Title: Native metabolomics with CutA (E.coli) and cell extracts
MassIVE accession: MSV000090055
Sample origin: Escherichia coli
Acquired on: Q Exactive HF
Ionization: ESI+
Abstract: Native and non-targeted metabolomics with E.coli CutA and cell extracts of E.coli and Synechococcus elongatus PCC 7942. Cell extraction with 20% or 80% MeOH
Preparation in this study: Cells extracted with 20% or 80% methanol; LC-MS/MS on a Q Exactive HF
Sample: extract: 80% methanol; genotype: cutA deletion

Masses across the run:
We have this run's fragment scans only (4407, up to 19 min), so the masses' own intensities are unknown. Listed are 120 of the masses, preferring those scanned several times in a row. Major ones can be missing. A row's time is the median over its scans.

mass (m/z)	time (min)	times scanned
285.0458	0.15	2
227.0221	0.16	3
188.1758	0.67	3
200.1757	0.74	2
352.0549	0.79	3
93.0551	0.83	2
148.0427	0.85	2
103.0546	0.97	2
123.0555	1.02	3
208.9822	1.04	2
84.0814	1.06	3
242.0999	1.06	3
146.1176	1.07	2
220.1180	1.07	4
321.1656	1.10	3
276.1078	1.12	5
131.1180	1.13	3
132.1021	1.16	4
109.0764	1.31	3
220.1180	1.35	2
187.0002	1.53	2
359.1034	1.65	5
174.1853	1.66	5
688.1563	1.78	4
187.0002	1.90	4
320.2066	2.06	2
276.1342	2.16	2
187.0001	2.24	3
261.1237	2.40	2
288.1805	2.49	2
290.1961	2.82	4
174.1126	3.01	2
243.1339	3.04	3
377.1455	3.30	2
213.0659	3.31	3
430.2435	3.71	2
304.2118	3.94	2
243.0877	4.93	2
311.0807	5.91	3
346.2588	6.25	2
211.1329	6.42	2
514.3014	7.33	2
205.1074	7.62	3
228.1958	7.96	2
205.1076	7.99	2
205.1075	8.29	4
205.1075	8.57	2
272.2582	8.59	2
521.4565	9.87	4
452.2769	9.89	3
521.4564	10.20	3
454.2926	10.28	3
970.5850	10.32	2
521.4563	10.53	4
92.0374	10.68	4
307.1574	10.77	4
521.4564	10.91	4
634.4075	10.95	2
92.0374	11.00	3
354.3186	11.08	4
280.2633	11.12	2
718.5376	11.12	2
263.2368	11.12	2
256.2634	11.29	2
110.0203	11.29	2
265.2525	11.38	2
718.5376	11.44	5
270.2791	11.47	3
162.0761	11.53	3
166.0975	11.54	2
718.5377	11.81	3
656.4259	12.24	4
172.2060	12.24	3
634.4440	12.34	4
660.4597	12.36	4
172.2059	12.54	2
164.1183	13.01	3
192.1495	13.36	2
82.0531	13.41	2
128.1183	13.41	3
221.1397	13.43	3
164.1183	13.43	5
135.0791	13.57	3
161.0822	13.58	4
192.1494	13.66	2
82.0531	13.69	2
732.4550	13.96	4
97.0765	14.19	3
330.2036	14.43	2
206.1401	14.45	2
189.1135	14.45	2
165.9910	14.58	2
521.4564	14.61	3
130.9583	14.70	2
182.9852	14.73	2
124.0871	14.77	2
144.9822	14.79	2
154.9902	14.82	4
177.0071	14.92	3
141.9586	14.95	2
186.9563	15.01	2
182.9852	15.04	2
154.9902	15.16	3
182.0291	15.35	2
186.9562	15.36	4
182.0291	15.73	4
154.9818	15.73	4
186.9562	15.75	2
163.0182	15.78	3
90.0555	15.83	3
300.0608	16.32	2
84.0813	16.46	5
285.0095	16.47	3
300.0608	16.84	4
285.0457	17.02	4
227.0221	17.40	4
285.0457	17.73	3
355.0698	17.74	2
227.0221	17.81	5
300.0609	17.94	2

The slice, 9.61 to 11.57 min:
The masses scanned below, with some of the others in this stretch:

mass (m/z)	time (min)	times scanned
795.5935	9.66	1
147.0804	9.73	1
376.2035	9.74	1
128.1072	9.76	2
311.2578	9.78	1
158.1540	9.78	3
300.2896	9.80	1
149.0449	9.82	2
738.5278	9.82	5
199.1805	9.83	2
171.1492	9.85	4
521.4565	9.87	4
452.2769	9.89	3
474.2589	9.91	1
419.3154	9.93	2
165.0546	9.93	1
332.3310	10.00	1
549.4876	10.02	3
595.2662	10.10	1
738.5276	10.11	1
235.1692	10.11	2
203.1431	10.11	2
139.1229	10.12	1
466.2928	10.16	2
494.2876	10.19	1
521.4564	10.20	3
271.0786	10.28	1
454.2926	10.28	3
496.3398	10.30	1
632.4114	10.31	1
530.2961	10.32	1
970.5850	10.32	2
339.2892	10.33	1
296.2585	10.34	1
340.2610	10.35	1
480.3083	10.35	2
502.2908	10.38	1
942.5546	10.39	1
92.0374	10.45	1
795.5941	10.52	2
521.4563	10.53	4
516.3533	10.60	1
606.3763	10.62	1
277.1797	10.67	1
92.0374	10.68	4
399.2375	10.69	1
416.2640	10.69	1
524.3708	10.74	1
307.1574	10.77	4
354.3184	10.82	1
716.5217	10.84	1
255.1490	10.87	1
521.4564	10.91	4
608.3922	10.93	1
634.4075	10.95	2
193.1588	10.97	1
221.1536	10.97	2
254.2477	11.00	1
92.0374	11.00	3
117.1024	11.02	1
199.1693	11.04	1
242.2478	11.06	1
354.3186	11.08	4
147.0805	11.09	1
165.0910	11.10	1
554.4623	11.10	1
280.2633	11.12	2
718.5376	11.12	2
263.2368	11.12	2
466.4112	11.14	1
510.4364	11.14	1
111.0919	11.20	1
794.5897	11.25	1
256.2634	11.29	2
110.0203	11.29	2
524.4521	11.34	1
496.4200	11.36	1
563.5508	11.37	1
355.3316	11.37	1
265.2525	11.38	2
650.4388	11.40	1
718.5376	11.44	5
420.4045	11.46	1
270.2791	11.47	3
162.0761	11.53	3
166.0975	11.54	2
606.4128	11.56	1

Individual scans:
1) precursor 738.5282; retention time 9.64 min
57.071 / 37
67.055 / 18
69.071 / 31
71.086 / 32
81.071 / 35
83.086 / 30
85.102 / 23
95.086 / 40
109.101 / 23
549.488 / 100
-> [M+NH4]+ of PG 32:1, C38H73O10P (rule-based lipid annotation).
Annotated peaks:
  549.488 C35H65O4+
  109.101 C8H13+
  95.086 C7H11+
  85.102 C6H13+
  83.086 C6H11+
  81.071 C6H9+
  71.086 C5H11+
  69.071 C5H9+
  67.055 C5H7+
  57.071 C4H9+

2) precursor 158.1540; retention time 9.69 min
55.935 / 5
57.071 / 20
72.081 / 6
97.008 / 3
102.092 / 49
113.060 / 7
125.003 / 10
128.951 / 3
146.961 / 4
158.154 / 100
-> The ion is C9H20NO+. Confidence 1.00.
Annotated peaks:
  158.154 C9H20NO+ precursor
  102.092 C5H12NO+ (loss of C4H8)
  72.081 C4H10N+ (loss of C5H10O)
  57.071 C4H9+ (loss of C5H11NO)

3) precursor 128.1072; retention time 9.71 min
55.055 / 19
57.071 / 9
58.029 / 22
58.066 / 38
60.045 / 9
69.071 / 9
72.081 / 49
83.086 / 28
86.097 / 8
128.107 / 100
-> The ion is C7H14NO+. Confidence 0.97.
Annotated peaks:
  128.107 C7H14NO+ precursor
  86.097 C5H12N+ (loss of C2H2O)
  83.086 C6H11+ (loss of CH3NO)
  72.081 C4H10N+ (loss of C3H4O)
  69.071 C5H9+ (loss of C2H5NO)
  60.045 C2H6NO+ (loss of C5H8)
  58.066 C3H8N+ (loss of C4H6O)
  58.029 C2H4NO+ (loss of C5H10)
  57.071 C4H9+ (loss of C3H5NO)
  55.055 C4H7+ (loss of C3H7NO)

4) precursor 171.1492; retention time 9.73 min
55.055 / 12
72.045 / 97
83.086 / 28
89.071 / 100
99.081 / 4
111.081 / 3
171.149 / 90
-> Likely formula C9H18N2O ([M+H]+, ion C9H19N2O+). Confidence 0.90.
Structure candidates for C9H18N2O [M+H]+, most likely first:
  3-Cyclohexyl-1,1-dimethylurea, CN(C)C(=O)NC1CCCCC1: 0.28
  not listed: 0.72
Annotated peaks:
  171.149 C9H19N2O+ precursor
  99.081 C6H11O+ (loss of C3H8N2)
  89.071 C3H9N2O+ (loss of C6H10)
  83.086 C6H11+ (loss of C3H8N2O)
  72.045 C3H6NO+ (loss of C6H13N)
  55.055 C4H7+ (loss of C5H12N2O)

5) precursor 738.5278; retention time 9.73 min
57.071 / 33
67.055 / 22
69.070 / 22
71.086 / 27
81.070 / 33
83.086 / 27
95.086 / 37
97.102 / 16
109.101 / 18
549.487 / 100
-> [M+NH4]+ of PG 32:1, C38H73O10P (rule-based lipid annotation).
Annotated peaks:
  549.487 C35H65O4+
  109.101 C8H13+
  97.102 C7H13+
  95.086 C7H11+
  83.086 C6H11+
  81.070 C6H9+
  71.086 C5H11+
  69.070 C5H9+
  67.055 C5H7+
  57.071 C4H9+

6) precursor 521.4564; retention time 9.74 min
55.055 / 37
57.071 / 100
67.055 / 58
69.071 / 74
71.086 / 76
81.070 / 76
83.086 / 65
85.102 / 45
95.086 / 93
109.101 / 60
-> Likely formula C33H62O5 ([M+H-H2O]+, ion C33H61O4+). Confidence 0.92. Class: Glycerolipids.
Annotated peaks:
  109.101 C8H13+
  95.086 C7H11+
  85.102 C6H13+
  83.086 C6H11+
  81.070 C6H9+
  71.086 C5H11+
  69.071 C5H9+
  67.055 C5H7+
  57.071 C4H9+
  55.055 C4H7+

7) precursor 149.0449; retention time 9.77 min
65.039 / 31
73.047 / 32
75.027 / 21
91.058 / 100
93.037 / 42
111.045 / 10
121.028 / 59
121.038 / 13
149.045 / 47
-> Small ions: 111.045 C6H7O2+.

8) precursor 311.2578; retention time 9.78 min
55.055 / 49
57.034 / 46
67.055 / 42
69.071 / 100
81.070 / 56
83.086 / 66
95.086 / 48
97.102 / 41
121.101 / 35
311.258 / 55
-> The ion is C19H35O3+. Confidence 1.00.
Annotated peaks:
  311.258 C19H35O3+ precursor
  121.101 C9H13+ (loss of C10H22O3)
  97.102 C7H13+
  95.086 C7H11+
  83.086 C6H11+
  81.070 C6H9+
  69.071 C5H9+
  67.055 C5H7+
  57.034 C3H5O+
  55.055 C4H7+

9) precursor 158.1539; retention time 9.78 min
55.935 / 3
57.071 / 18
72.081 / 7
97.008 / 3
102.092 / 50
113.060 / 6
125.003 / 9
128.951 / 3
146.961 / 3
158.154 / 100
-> The ion is C9H20NO+. Confidence 1.00.
Annotated peaks:
  158.154 C9H20NO+ precursor
  102.092 C5H12NO+ (loss of C4H8)
  72.081 C4H10N+ (loss of C5H10O)
  57.071 C4H9+ (loss of C5H11NO)

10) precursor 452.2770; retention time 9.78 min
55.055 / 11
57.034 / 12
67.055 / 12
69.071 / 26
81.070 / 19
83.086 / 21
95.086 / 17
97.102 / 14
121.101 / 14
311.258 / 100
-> Lipid: LPE 16:1 (C21H42NO7P, [M+H]+). Double-bond position and branching are not determined.
Annotated peaks:
  121.101 C9H13+
  97.102 C7H13+
  95.086 C7H11+
  83.086 C6H11+
  81.070 C6H9+
  69.071 C5H9+
  67.055 C5H7+
  57.034 C3H5O+
  55.055 C4H7+

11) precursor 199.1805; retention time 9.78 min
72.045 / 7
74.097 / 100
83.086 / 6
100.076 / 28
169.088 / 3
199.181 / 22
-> Likely formula C11H22N2O ([M+H]+, ion C11H23N2O+). Confidence 0.96. Class: Organic carbonic acids and derivatives.
Structure candidates for C11H22N2O [M+H]+, most likely first:
  3-cyclohexyl-1,1-diethylurea, CCN(CC)C(=O)NC1CCCCC1: 0.20
  not listed: 0.80
Annotated peaks:
  199.181 C11H23N2O+ precursor
  100.076 C5H10NO+ (loss of C6H13N)
  83.086 C6H11+ (loss of C5H12N2O)
  74.097 C4H12N+ (loss of C7H11NO)
  72.045 C3H6NO+ (loss of C8H17N)

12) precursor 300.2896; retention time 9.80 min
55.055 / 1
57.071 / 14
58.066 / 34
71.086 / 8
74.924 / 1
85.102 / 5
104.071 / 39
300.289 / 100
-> The ion is C18H38NO2+. Confidence 1.00.
Structure candidates, most likely first:
  laurcetium, CCCCCCCCCCCC[N+](C)(C)CC(=O)OCC as [M]+: 0.06
  carboxymethyl-dimethyl-tetradecylazanium, CCCCCCCCCCCCCC[N+](C)(C)CC(=O)O as [M+H]+: 0.04
  not listed: 0.90
Annotated peaks:
  300.289 C18H38NO2+ precursor
  104.071 C4H10NO2+ (loss of C14H28)
  85.102 C6H13+
  71.086 C5H11+
  58.066 C3H8N+
  57.071 C4H9+

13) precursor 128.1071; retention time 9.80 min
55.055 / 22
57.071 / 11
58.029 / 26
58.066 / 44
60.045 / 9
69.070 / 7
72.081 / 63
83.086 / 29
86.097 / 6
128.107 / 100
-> The ion is C7H14NO+. Confidence 0.97.
Annotated peaks:
  128.107 C7H14NO+ precursor
  86.097 C5H12N+ (loss of C2H2O)
  83.086 C6H11+ (loss of CH3NO)
  72.081 C4H10N+ (loss of C3H4O)
  69.070 C5H9+ (loss of C2H5NO)
  60.045 C2H6NO+ (loss of C5H8)
  58.066 C3H8N+ (loss of C4H6O)
  58.029 C2H4NO+ (loss of C5H10)
  57.071 C4H9+ (loss of C3H5NO)
  55.055 C4H7+ (loss of C3H7NO)

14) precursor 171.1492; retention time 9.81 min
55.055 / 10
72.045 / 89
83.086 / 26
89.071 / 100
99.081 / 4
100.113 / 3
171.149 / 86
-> Likely formula C9H18N2O ([M+H]+, ion C9H19N2O+). Confidence 0.90.
Structure candidates for C9H18N2O [M+H]+, most likely first:
  3-Cyclohexyl-1,1-dimethylurea, CN(C)C(=O)NC1CCCCC1: 0.28
  not listed: 0.72
Annotated peaks:
  171.149 C9H19N2O+ precursor
  99.081 C6H11O+ (loss of C3H8N2)
  89.071 C3H9N2O+ (loss of C6H10)
  83.086 C6H11+ (loss of C3H8N2O)
  72.045 C3H6NO+ (loss of C6H13N)
  55.055 C4H7+ (loss of C5H12N2O)

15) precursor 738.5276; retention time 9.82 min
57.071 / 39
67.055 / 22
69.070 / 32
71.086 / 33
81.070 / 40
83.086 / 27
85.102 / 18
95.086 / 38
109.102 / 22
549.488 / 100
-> PG 32:1, C38H73O10P, [M+NH4]+; phosphatidylglycerol (or its isomer BMP) by its class-specific fragments.
Annotated peaks:
  549.488 C35H65O4+
  109.102 C8H13+
  95.086 C7H11+
  85.102 C6H13+
  83.086 C6H11+
  81.070 C6H9+
  71.086 C5H11+
  69.070 C5H9+
  67.055 C5H7+
  57.071 C4H9+

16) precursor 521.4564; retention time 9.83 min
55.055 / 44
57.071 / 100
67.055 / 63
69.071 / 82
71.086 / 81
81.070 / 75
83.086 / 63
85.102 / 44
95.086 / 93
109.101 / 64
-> Likely formula C33H62O5 ([M+H-H2O]+, ion C33H61O4+). Confidence 0.93. Class: Glycerolipids.
Annotated peaks:
  109.101 C8H13+
  95.086 C7H11+
  85.102 C6H13+
  83.086 C6H11+
  81.070 C6H9+
  71.086 C5H11+
  69.071 C5H9+
  67.055 C5H7+
  57.071 C4H9+
  55.055 C4H7+

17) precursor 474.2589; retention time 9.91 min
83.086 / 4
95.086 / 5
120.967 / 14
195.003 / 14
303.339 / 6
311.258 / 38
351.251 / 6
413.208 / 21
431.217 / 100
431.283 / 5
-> Elutes with scan 10, and together they fit one molecule, C21H42NO7P, as [M+H]+ there and [M+Na]+ here. Tentatively the lipid LPE 16:1 (C21H42NO7P, [M+Na]+). Confidence 0.51.
Annotated peaks:
  431.217 C19H37NaO7P+ (loss of C2H5N)
  413.208 C19H35NaO6P+ (loss of C2H7NO)
  351.251 C19H36NaO4+ (loss of C2H6NO3P)
  311.258 C19H35O3+ (loss of C2H7NNaO4P)
  195.003 C3H9NaO6P+
  95.086 C7H11+
  83.086 C6H11+

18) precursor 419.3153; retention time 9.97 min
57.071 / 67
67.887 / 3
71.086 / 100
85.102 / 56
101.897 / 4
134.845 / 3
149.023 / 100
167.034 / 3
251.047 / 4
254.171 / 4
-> Small ions: 149.023 C8H5O3+, 85.102 C6H13+, 71.086 C5H11+. Often a marker: 149.023 (phthalate); isomers are possible.

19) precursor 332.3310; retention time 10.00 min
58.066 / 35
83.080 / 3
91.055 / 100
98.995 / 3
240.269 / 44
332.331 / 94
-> Benzyl-dimethyl-tetradecylammonium, CCCCCCCCCCCCCC[N+](C)(C)Cc1ccccc1 or a close isomer (C23H42N, [M]+). Confidence 0.97.
Annotated peaks:
  332.331 C23H42N+ precursor
  240.269 C16H34N+ (loss of C7H8)
  91.055 C7H7+
  58.066 C3H8N+

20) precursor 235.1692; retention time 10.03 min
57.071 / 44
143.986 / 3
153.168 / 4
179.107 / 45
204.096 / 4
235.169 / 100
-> Likely formula C15H22O2 ([M+H]+, ion C15H23O2+). Confidence 0.83.
Structure candidates for C15H22O2 [M+H]+, most likely first:
  3,5-Ditert-butyl-4-hydroxybenzaldehyde, CC(C)(C)c1cc(C=O)cc(C(C)(C)C)c1O: 0.44
  3,5-Di-tert-butylsalicylaldehyde, CC(C)(C)c1cc(C=O)c(O)c(C(C)(C)C)c1: 0.11
  not listed: 0.45
Annotated peaks:
  235.169 C15H23O2+ precursor
  179.107 C11H15O2+ (loss of C4H8)
  57.071 C4H9+ (loss of C11H14O2)

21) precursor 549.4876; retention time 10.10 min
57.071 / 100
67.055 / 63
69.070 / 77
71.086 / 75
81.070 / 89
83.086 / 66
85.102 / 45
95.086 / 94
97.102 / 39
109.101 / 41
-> Likely formula C35H66O5 ([M+H-H2O]+, ion C35H65O4+). Confidence 0.97. Class: Glycerolipids.
Annotated peaks:
  109.101 C8H13+
  97.102 C7H13+
  95.086 C7H11+
  85.102 C6H13+
  83.086 C6H11+
  81.070 C6H9+
  71.086 C5H11+
  69.070 C5H9+
  67.055 C5H7+
  57.071 C4H9+

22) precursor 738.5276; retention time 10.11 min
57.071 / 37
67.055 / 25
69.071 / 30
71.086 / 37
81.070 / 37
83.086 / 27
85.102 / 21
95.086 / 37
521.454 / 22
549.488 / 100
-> Lipid: PG 32:1 (C38H73O10P, [M+NH4]+).
Annotated peaks:
  549.488 C35H65O4+
  95.086 C7H11+
  85.102 C6H13+
  83.086 C6H11+
  81.070 C6H9+
  71.086 C5H11+
  69.071 C5H9+
  67.055 C5H7+
  57.071 C4H9+

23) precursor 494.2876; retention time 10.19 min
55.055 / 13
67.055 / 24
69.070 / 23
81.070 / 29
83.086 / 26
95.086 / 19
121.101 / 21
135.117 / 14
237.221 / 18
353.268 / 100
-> The ion is C23H45NO8P+. Confidence 1.00.
Annotated peaks:
  237.221 C16H29O+
  135.117 C10H15+
  121.101 C9H13+
  95.086 C7H11+
  83.086 C6H11+
  81.070 C6H9+
  69.070 C5H9+
  67.055 C5H7+
  55.055 C4H7+

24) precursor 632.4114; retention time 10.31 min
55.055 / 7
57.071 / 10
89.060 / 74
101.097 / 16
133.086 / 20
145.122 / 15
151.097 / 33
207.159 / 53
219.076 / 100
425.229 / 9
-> Small ions: 151.097 C6H15O4+, 145.122 C8H17O2+, 133.086 C6H13O3+, 101.097 C6H13O+, 89.060 C4H9O2+. Often a marker: 133.086 (polyethylene glycol unit), 89.060 (polyethylene glycol unit); isomers are possible.

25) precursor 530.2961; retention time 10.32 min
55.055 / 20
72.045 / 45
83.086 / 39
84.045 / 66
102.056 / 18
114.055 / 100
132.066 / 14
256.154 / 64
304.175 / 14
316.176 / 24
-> Small ions: 132.066 C5H10NO3+, 114.055 C5H8NO2+, 102.056 C4H8NO2+, 84.045 C4H6NO+, 83.086 C6H11+, 72.045 C3H6NO+. Often a marker: 84.045 (glutamate or glutamine fragment); isomers are possible.

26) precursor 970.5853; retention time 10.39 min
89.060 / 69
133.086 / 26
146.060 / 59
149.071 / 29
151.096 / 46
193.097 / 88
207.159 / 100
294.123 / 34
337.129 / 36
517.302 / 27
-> Small ions: 149.071 C8H9N2O+, 146.060 C9H8NO+, 133.086 C6H13O3+, 89.060 C4H9O2+. Often a marker: 133.086 (polyethylene glycol unit), 89.060 (polyethylene glycol unit); isomers are possible.

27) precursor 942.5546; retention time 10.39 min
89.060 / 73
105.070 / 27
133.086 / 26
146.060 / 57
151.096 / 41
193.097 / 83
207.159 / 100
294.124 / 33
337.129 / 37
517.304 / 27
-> Small ions: 146.060 C9H8NO+, 133.086 C6H13O3+, 105.070 C8H9+, 89.060 C4H9O2+. Often a marker: 133.086 (polyethylene glycol unit), 89.060 (polyethylene glycol unit); isomers are possible.

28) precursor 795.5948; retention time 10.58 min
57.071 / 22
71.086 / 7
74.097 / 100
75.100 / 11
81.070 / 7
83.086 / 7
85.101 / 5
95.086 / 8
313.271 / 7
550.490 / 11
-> Small ions: 95.086 C7H11+, 83.086 C6H11+, 81.070 C6H9+, 74.097 C4H12N+, 71.086 C5H11+, 57.071 C4H9+.

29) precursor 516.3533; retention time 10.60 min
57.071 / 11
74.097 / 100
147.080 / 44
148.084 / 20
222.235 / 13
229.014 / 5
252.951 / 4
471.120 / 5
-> Tentative formulas, best first: C27H50NO8+, score 0.64. Assuming C27H50NO8+: fragment formulas: 147.080 C10H11O+, 74.097 C4H12N+, 57.071 C4H9+.

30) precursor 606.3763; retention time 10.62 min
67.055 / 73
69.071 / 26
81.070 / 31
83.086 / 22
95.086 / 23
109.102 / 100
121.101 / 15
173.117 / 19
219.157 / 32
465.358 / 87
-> Ion formula probably C30H57NO9P+.
Annotated peaks:
  465.358 C28H49O5+ (loss of C2H8NO4P)
  173.117 C9H17O3+
  121.101 C9H13+
  109.102 C8H13+
  95.086 C7H11+
  83.086 C6H11+
  81.070 C6H9+
  69.071 C5H9+
  67.055 C5H7+

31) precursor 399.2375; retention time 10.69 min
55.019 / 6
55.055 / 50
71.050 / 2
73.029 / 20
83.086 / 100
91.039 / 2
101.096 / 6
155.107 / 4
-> Likely formula C21H34O7 ([M+H]+, ion C21H35O7+). Confidence 0.76.
Annotated peaks:
  101.096 C6H13O+
  83.086 C6H11+
  73.029 C3H5O2+
  55.055 C4H7+
  55.019 C3H3O+

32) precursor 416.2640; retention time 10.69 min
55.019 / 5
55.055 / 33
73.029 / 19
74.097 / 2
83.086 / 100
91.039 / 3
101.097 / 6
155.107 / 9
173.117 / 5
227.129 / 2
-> Comes out with scan 31, and together they fit one molecule, C21H34O7, as [M+H]+ there and [M+NH4]+ here. So this ion is probably C21H38NO7+.
Annotated peaks:
  173.117 C9H17O3+
  155.107 C9H15O2+
  101.097 C6H13O+
  83.086 C6H11+
  73.029 C3H5O2+
  55.055 C4H7+
  55.019 C3H3O+

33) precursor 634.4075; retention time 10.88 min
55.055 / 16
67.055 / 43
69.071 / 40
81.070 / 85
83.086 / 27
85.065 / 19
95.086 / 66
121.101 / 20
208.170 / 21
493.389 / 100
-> Ion formula probably C32H61NO9P+.
Annotated peaks:
  493.389 C30H53O5+ (loss of C2H8NO4P)
  208.170 C13H22NO+
  121.101 C9H13+
  95.086 C7H11+
  85.065 C5H9O+
  83.086 C6H11+
  81.070 C6H9+
  69.071 C5H9+
  67.055 C5H7+
  55.055 C4H7+

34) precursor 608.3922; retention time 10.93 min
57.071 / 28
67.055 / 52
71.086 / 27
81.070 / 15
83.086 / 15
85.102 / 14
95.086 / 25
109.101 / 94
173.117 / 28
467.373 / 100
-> Tentatively the lipid PE 25:1;O (C30H58NO9P, [M+H]+). Confidence 0.66.
Annotated peaks:
  467.373 C28H51O5+ (loss of C2H8NO4P)
  173.117 C9H17O3+
  109.101 C8H13+
  95.086 C7H11+
  85.102 C6H13+
  83.086 C6H11+
  81.070 C6H9+
  71.086 C5H11+
  67.055 C5H7+
  57.071 C4H9+

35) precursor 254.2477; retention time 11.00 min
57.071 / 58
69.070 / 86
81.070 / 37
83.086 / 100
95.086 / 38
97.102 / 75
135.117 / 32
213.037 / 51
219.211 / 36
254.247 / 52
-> Likely formula C16H31NO ([M+H]+, ion C16H32NO+). Confidence 0.75.
Annotated peaks:
  254.247 C16H32NO+ precursor
  219.211 C16H27+ (loss of H2O + NH3)
  135.117 C10H15+
  97.102 C7H13+ (loss of C9H19NO)
  95.086 C7H11+ (loss of C9H21NO)
  83.086 C6H11+ (loss of C10H21NO)
  81.070 C6H9+ (loss of C10H23NO)
  69.070 C5H9+ (loss of C11H23NO)
  57.071 C4H9+ (loss of C12H23NO)

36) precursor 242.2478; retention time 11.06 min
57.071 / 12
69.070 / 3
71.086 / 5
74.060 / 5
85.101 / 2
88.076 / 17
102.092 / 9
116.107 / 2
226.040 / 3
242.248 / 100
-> [M+H]+ of C15H31NO; a weak lead is Pentadecanamide, CCCCCCCCCCCCCCC(N)=O or something close to it. Confidence 0.53. Class: Fatty Acyls.
Structure candidates for C15H31NO [M+H]+, most likely first:
  Pentadecanamide, CCCCCCCCCCCCCCC(N)=O: 0.29
  not listed: 0.71
Annotated peaks:
  242.248 C15H32NO+ precursor
  116.107 C6H14NO+ (loss of C9H18)
  102.092 C5H12NO+ (loss of C10H20)
  88.076 C4H10NO+ (loss of C11H22)
  85.101 C6H13+ (loss of C9H19NO)
  74.060 C3H8NO+ (loss of C12H24)
  71.086 C5H11+ (loss of C10H21NO)
  69.070 C5H9+ (loss of C10H23NO)
  57.071 C4H9+ (loss of C11H23NO)

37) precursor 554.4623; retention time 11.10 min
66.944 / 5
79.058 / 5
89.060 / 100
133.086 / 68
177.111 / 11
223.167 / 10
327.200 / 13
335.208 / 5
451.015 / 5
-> Small ions: 133.086 C6H13O3+, 89.060 C4H9O2+. Often a marker: 133.086 (polyethylene glycol unit), 89.060 (polyethylene glycol unit); isomers are possible.

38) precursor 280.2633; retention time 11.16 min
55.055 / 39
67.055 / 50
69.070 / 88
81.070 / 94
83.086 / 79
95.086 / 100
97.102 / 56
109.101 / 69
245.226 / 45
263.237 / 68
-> Tentatively the lipid FA 18:2 amide (C18H33NO, [M+H]+). Confidence 0.66.
Annotated peaks:
  263.237 C18H31O+ (loss of NH3)
  245.226 C18H29+ (loss of H2O + NH3)
  109.101 C8H13+ (loss of C10H21NO)
  97.102 C7H13+ (loss of C11H21NO)
  95.086 C7H11+ (loss of C11H23NO)
  83.086 C6H11+ (loss of C12H23NO)
  81.070 C6H9+ (loss of C12H25NO)
  69.070 C5H9+
  67.055 C5H7+
  55.055 C4H7+

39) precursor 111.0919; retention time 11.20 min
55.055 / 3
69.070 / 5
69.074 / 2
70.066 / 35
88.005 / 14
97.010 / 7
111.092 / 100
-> Ion formula probably C6H11N2+. Confidence 0.59.
Annotated peaks:
  111.092 C6H11N2+ precursor
  70.066 C4H8N+ (loss of C2H3N)
  69.070 C5H9+ (loss of CH2N2)
  55.055 C4H7+ (loss of C2H4N2)

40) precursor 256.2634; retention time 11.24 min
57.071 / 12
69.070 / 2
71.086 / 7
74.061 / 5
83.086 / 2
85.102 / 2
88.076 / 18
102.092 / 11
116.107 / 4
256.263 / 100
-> Likely Palmitamide, CCCCCCCCCCCCCCCC(N)=O or a close isomer (C16H33NO, [M+H]+). Confidence 0.88.
Annotated peaks:
  256.263 C16H34NO+ precursor
  116.107 C6H14NO+ (loss of C10H20)
  102.092 C5H12NO+ (loss of C11H22)
  88.076 C4H10NO+ (loss of C12H24)
  85.102 C6H13+ (loss of C10H21NO)
  83.086 C6H11+ (loss of C10H23NO)
  74.061 C3H8NO+ (loss of C13H26)
  71.086 C5H11+ (loss of C11H23NO)
  69.070 C5H9+ (loss of C11H25NO)
  57.071 C4H9+ (loss of C12H25NO)

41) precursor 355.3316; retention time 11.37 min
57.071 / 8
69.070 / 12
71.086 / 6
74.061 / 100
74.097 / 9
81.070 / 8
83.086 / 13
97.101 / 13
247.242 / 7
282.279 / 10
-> Ion formula probably C21H43N2O2+. Confidence 0.61.
Annotated peaks:
  282.279 C18H36NO+ (loss of C3H7NO)
  97.101 C7H13+
  83.086 C6H11+
  81.070 C6H9+
  74.097 C4H12N+
  74.061 C3H8NO+
  71.086 C5H11+
  69.070 C5H9+
  57.071 C4H9+

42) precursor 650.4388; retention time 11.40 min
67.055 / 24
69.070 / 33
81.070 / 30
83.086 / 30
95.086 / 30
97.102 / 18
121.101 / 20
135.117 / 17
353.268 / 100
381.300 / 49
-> Small ions: 135.117 C10H15+, 121.101 C9H13+, 97.102 C7H13+, 95.086 C7H11+, 83.086 C6H11+, 81.070 C6H9+, 69.070 C5H9+, 67.055 C5H7+.

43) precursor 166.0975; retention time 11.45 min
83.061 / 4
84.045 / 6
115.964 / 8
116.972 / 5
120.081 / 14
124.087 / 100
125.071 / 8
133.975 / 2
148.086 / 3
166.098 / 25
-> Likely formula C8H11N3O ([M+H]+, ion C8H12N3O+). Confidence 0.84.
Annotated peaks:
  166.098 C8H12N3O+ precursor
  125.071 C6H9N2O+ (loss of C2H3N)
  124.087 C6H10N3+ (loss of C2H2O)
  84.045 C4H6NO+ (loss of C4H6N2)

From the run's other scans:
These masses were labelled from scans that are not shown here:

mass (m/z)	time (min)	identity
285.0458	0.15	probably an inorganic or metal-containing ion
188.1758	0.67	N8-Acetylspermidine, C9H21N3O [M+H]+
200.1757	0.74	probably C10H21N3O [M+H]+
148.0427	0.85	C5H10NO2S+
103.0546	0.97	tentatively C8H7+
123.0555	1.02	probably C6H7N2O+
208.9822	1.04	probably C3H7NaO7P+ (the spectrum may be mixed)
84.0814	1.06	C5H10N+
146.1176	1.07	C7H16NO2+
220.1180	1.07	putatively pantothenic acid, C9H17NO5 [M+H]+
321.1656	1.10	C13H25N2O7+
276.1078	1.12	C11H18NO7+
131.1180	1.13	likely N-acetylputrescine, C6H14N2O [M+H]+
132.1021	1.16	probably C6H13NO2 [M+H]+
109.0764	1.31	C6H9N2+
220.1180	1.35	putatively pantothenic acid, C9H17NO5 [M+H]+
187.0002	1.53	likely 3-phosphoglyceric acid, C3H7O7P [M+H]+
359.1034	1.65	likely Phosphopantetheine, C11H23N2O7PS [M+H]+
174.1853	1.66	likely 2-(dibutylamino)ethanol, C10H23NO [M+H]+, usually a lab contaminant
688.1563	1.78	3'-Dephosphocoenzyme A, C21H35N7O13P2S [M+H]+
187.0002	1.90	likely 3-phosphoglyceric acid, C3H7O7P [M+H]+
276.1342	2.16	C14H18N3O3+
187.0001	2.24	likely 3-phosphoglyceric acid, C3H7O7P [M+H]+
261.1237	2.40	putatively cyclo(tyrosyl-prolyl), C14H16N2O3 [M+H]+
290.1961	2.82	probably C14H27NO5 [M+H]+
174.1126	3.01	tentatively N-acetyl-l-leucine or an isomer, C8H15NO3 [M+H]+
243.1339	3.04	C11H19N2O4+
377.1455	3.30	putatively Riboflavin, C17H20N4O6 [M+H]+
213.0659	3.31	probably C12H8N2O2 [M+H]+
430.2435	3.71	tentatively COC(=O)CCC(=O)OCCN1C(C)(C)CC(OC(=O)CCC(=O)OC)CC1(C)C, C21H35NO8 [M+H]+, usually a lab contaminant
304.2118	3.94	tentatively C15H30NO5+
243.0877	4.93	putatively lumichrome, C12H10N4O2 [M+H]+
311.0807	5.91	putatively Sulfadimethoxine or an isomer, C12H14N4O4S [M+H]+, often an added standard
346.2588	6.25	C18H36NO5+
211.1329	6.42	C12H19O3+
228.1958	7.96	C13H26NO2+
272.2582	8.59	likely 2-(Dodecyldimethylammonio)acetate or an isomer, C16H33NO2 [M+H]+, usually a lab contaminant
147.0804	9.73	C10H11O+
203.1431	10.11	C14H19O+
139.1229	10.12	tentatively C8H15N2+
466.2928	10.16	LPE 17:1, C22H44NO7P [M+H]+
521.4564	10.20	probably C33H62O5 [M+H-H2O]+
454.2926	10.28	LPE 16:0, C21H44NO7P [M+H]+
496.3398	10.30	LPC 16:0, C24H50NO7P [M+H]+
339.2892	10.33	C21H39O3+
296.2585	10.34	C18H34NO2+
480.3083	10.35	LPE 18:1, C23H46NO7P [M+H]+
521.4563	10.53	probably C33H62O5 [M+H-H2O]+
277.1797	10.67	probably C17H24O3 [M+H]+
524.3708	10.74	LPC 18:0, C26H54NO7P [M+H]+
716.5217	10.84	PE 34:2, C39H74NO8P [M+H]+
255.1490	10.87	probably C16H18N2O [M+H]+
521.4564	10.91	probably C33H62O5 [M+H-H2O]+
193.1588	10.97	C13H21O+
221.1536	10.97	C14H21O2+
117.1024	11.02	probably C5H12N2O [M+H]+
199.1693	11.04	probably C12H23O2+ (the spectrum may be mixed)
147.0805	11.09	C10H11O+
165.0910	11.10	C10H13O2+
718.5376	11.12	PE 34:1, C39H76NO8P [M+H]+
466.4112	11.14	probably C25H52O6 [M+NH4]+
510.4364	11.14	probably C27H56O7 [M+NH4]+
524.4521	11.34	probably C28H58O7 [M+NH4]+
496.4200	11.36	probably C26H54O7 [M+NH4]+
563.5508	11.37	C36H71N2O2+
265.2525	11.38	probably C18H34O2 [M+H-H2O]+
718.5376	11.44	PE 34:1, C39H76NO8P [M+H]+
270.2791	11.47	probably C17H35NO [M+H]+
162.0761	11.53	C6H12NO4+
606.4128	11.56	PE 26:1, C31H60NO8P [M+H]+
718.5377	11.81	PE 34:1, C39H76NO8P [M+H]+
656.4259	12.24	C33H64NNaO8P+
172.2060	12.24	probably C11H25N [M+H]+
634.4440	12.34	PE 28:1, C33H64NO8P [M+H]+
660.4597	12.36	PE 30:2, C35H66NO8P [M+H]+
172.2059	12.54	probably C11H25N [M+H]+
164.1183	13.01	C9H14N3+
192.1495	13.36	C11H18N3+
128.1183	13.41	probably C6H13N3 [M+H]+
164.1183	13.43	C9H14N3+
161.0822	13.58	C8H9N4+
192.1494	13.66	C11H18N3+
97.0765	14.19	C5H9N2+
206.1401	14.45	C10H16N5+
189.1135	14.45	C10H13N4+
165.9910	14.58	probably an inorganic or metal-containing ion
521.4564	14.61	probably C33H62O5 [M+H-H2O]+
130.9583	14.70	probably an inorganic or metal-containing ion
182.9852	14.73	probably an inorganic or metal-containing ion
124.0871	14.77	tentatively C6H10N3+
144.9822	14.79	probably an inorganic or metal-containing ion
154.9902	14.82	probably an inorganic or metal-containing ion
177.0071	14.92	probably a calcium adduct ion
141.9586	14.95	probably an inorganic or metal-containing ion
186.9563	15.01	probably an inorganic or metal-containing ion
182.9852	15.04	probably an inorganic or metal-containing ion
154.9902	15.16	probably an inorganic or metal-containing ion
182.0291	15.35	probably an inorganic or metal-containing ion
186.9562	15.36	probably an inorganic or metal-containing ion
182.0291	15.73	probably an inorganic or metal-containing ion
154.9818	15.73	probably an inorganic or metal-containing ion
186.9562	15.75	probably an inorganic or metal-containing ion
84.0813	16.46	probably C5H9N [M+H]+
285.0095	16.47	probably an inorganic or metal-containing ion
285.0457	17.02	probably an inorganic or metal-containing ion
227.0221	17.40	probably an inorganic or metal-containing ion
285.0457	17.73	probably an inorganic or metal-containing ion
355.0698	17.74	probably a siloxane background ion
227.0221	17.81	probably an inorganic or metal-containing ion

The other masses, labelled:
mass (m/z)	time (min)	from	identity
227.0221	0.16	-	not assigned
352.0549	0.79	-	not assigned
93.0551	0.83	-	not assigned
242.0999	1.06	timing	probably [M+Na]+ of the molecule that gives 220.1180 (putatively pantothenic acid)
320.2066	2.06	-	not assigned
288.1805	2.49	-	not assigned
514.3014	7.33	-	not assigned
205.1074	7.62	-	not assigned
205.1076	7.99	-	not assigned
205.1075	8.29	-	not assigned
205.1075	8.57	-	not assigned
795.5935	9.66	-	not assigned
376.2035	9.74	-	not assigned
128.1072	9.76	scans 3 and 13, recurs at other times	C7H14NO+ (perhaps background, or a peak's tail)
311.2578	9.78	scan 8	C19H35O3+
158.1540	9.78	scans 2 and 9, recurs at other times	C9H20NO+ (perhaps background, or a peak's tail)
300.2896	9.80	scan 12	C18H38NO2+
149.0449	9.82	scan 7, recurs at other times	not assigned (perhaps background, or a peak's tail)
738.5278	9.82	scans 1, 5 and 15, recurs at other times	PG 32:1 or its isomer BMP, C38H73O10P [M+NH4]+ (perhaps background, or a peak's tail)
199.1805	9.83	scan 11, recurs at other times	probably C11H22N2O [M+H]+ (perhaps background, or a peak's tail)
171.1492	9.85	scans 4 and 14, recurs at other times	probably C9H18N2O [M+H]+ (perhaps background, or a peak's tail)
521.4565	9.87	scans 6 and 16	probably C33H62O5 [M+H-H2O]+
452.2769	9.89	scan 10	LPE 16:1, C21H42NO7P [M+H]+
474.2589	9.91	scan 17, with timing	probably [M+Na]+ of the molecule that gives 452.2769 (LPE 16:1)
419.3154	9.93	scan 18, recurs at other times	not assigned (perhaps background, or a peak's tail)
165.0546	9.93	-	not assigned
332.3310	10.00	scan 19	Benzyl-dimethyl-tetradecylammonium or an isomer, C23H42N [M]+, usually a lab contaminant
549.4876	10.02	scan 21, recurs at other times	probably C35H66O5 [M+H-H2O]+ (perhaps background, or a peak's tail)
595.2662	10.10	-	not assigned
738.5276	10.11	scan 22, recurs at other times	PG 32:1 or its isomer BMP, C38H73O10P [M+NH4]+ (perhaps background, or a peak's tail)
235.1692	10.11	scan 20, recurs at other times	probably C15H22O2 [M+H]+ (perhaps background, or a peak's tail)
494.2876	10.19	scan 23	C23H45NO8P+
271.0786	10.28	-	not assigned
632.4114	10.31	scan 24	not assigned
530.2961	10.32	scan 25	not assigned
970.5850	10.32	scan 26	not assigned
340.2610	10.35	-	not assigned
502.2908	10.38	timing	probably [M+Na]+ of the molecule that gives 480.3083 (LPE 18:1)
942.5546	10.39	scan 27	not assigned
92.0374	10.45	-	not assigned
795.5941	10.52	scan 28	not assigned
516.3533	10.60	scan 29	not assigned
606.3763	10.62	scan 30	tentatively C30H57NO9P+
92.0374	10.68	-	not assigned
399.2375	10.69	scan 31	probably C21H34O7 [M+H]+
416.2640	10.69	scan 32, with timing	probably [M+NH4]+ of the molecule that gives 399.2375 (C21H34O7)
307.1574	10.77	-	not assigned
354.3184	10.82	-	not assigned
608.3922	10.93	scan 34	tentatively PE 25:1;O, C30H58NO9P [M+H]+
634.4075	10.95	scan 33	tentatively C32H61NO9P+
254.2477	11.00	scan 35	probably C16H31NO [M+H]+
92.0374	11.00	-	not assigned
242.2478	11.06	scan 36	tentatively Pentadecanamide or an isomer, C15H31NO [M+H]+
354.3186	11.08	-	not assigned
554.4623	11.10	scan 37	not assigned
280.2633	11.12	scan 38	tentatively FA 18:2 amide, C18H33NO [M+H]+
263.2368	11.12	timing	probably [M+H-NH3]+ of the molecule that gives 280.2633 (tentatively FA 18:2 amide)
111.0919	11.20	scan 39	tentatively C6H11N2+
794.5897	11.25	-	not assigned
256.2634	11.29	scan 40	likely Palmitamide or an isomer, C16H33NO [M+H]+, usually a lab contaminant
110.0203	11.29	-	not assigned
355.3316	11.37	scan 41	tentatively C21H43N2O2+
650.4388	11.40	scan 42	not assigned
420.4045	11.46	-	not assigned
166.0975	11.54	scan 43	probably C8H11N3O [M+H]+
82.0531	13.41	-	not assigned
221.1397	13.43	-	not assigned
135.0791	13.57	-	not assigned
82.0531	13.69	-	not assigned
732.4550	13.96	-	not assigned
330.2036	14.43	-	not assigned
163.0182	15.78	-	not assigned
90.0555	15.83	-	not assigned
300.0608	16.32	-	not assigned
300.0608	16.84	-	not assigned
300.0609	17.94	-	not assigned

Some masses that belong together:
- At 1.07 min, 2 masses probably come from one molecule, putatively pantothenic acid (C9H17NO5): 220.1180 [M+H]+ and 242.0999 [M+Na]+.
- At 9.89 min, 2 masses probably come from one molecule, LPE 16:1 (C21H42NO7P): 452.2769 [M+H]+ and 474.2589 [M+Na]+.
- At 10.35 min, 2 masses probably come from one molecule, LPE 18:1 (C23H46NO7P): 480.3083 [M+H]+ and 502.2908 [M+Na]+.
- At 10.69 min, 2 masses probably come from one molecule, C21H34O7: 399.2375 [M+H]+ and 416.2640 [M+NH4]+.
- At 11.12 min, 2 masses probably come from one molecule, tentatively FA 18:2 amide (C18H33NO): 280.2633 [M+H]+ and 263.2368 [M+H-NH3]+.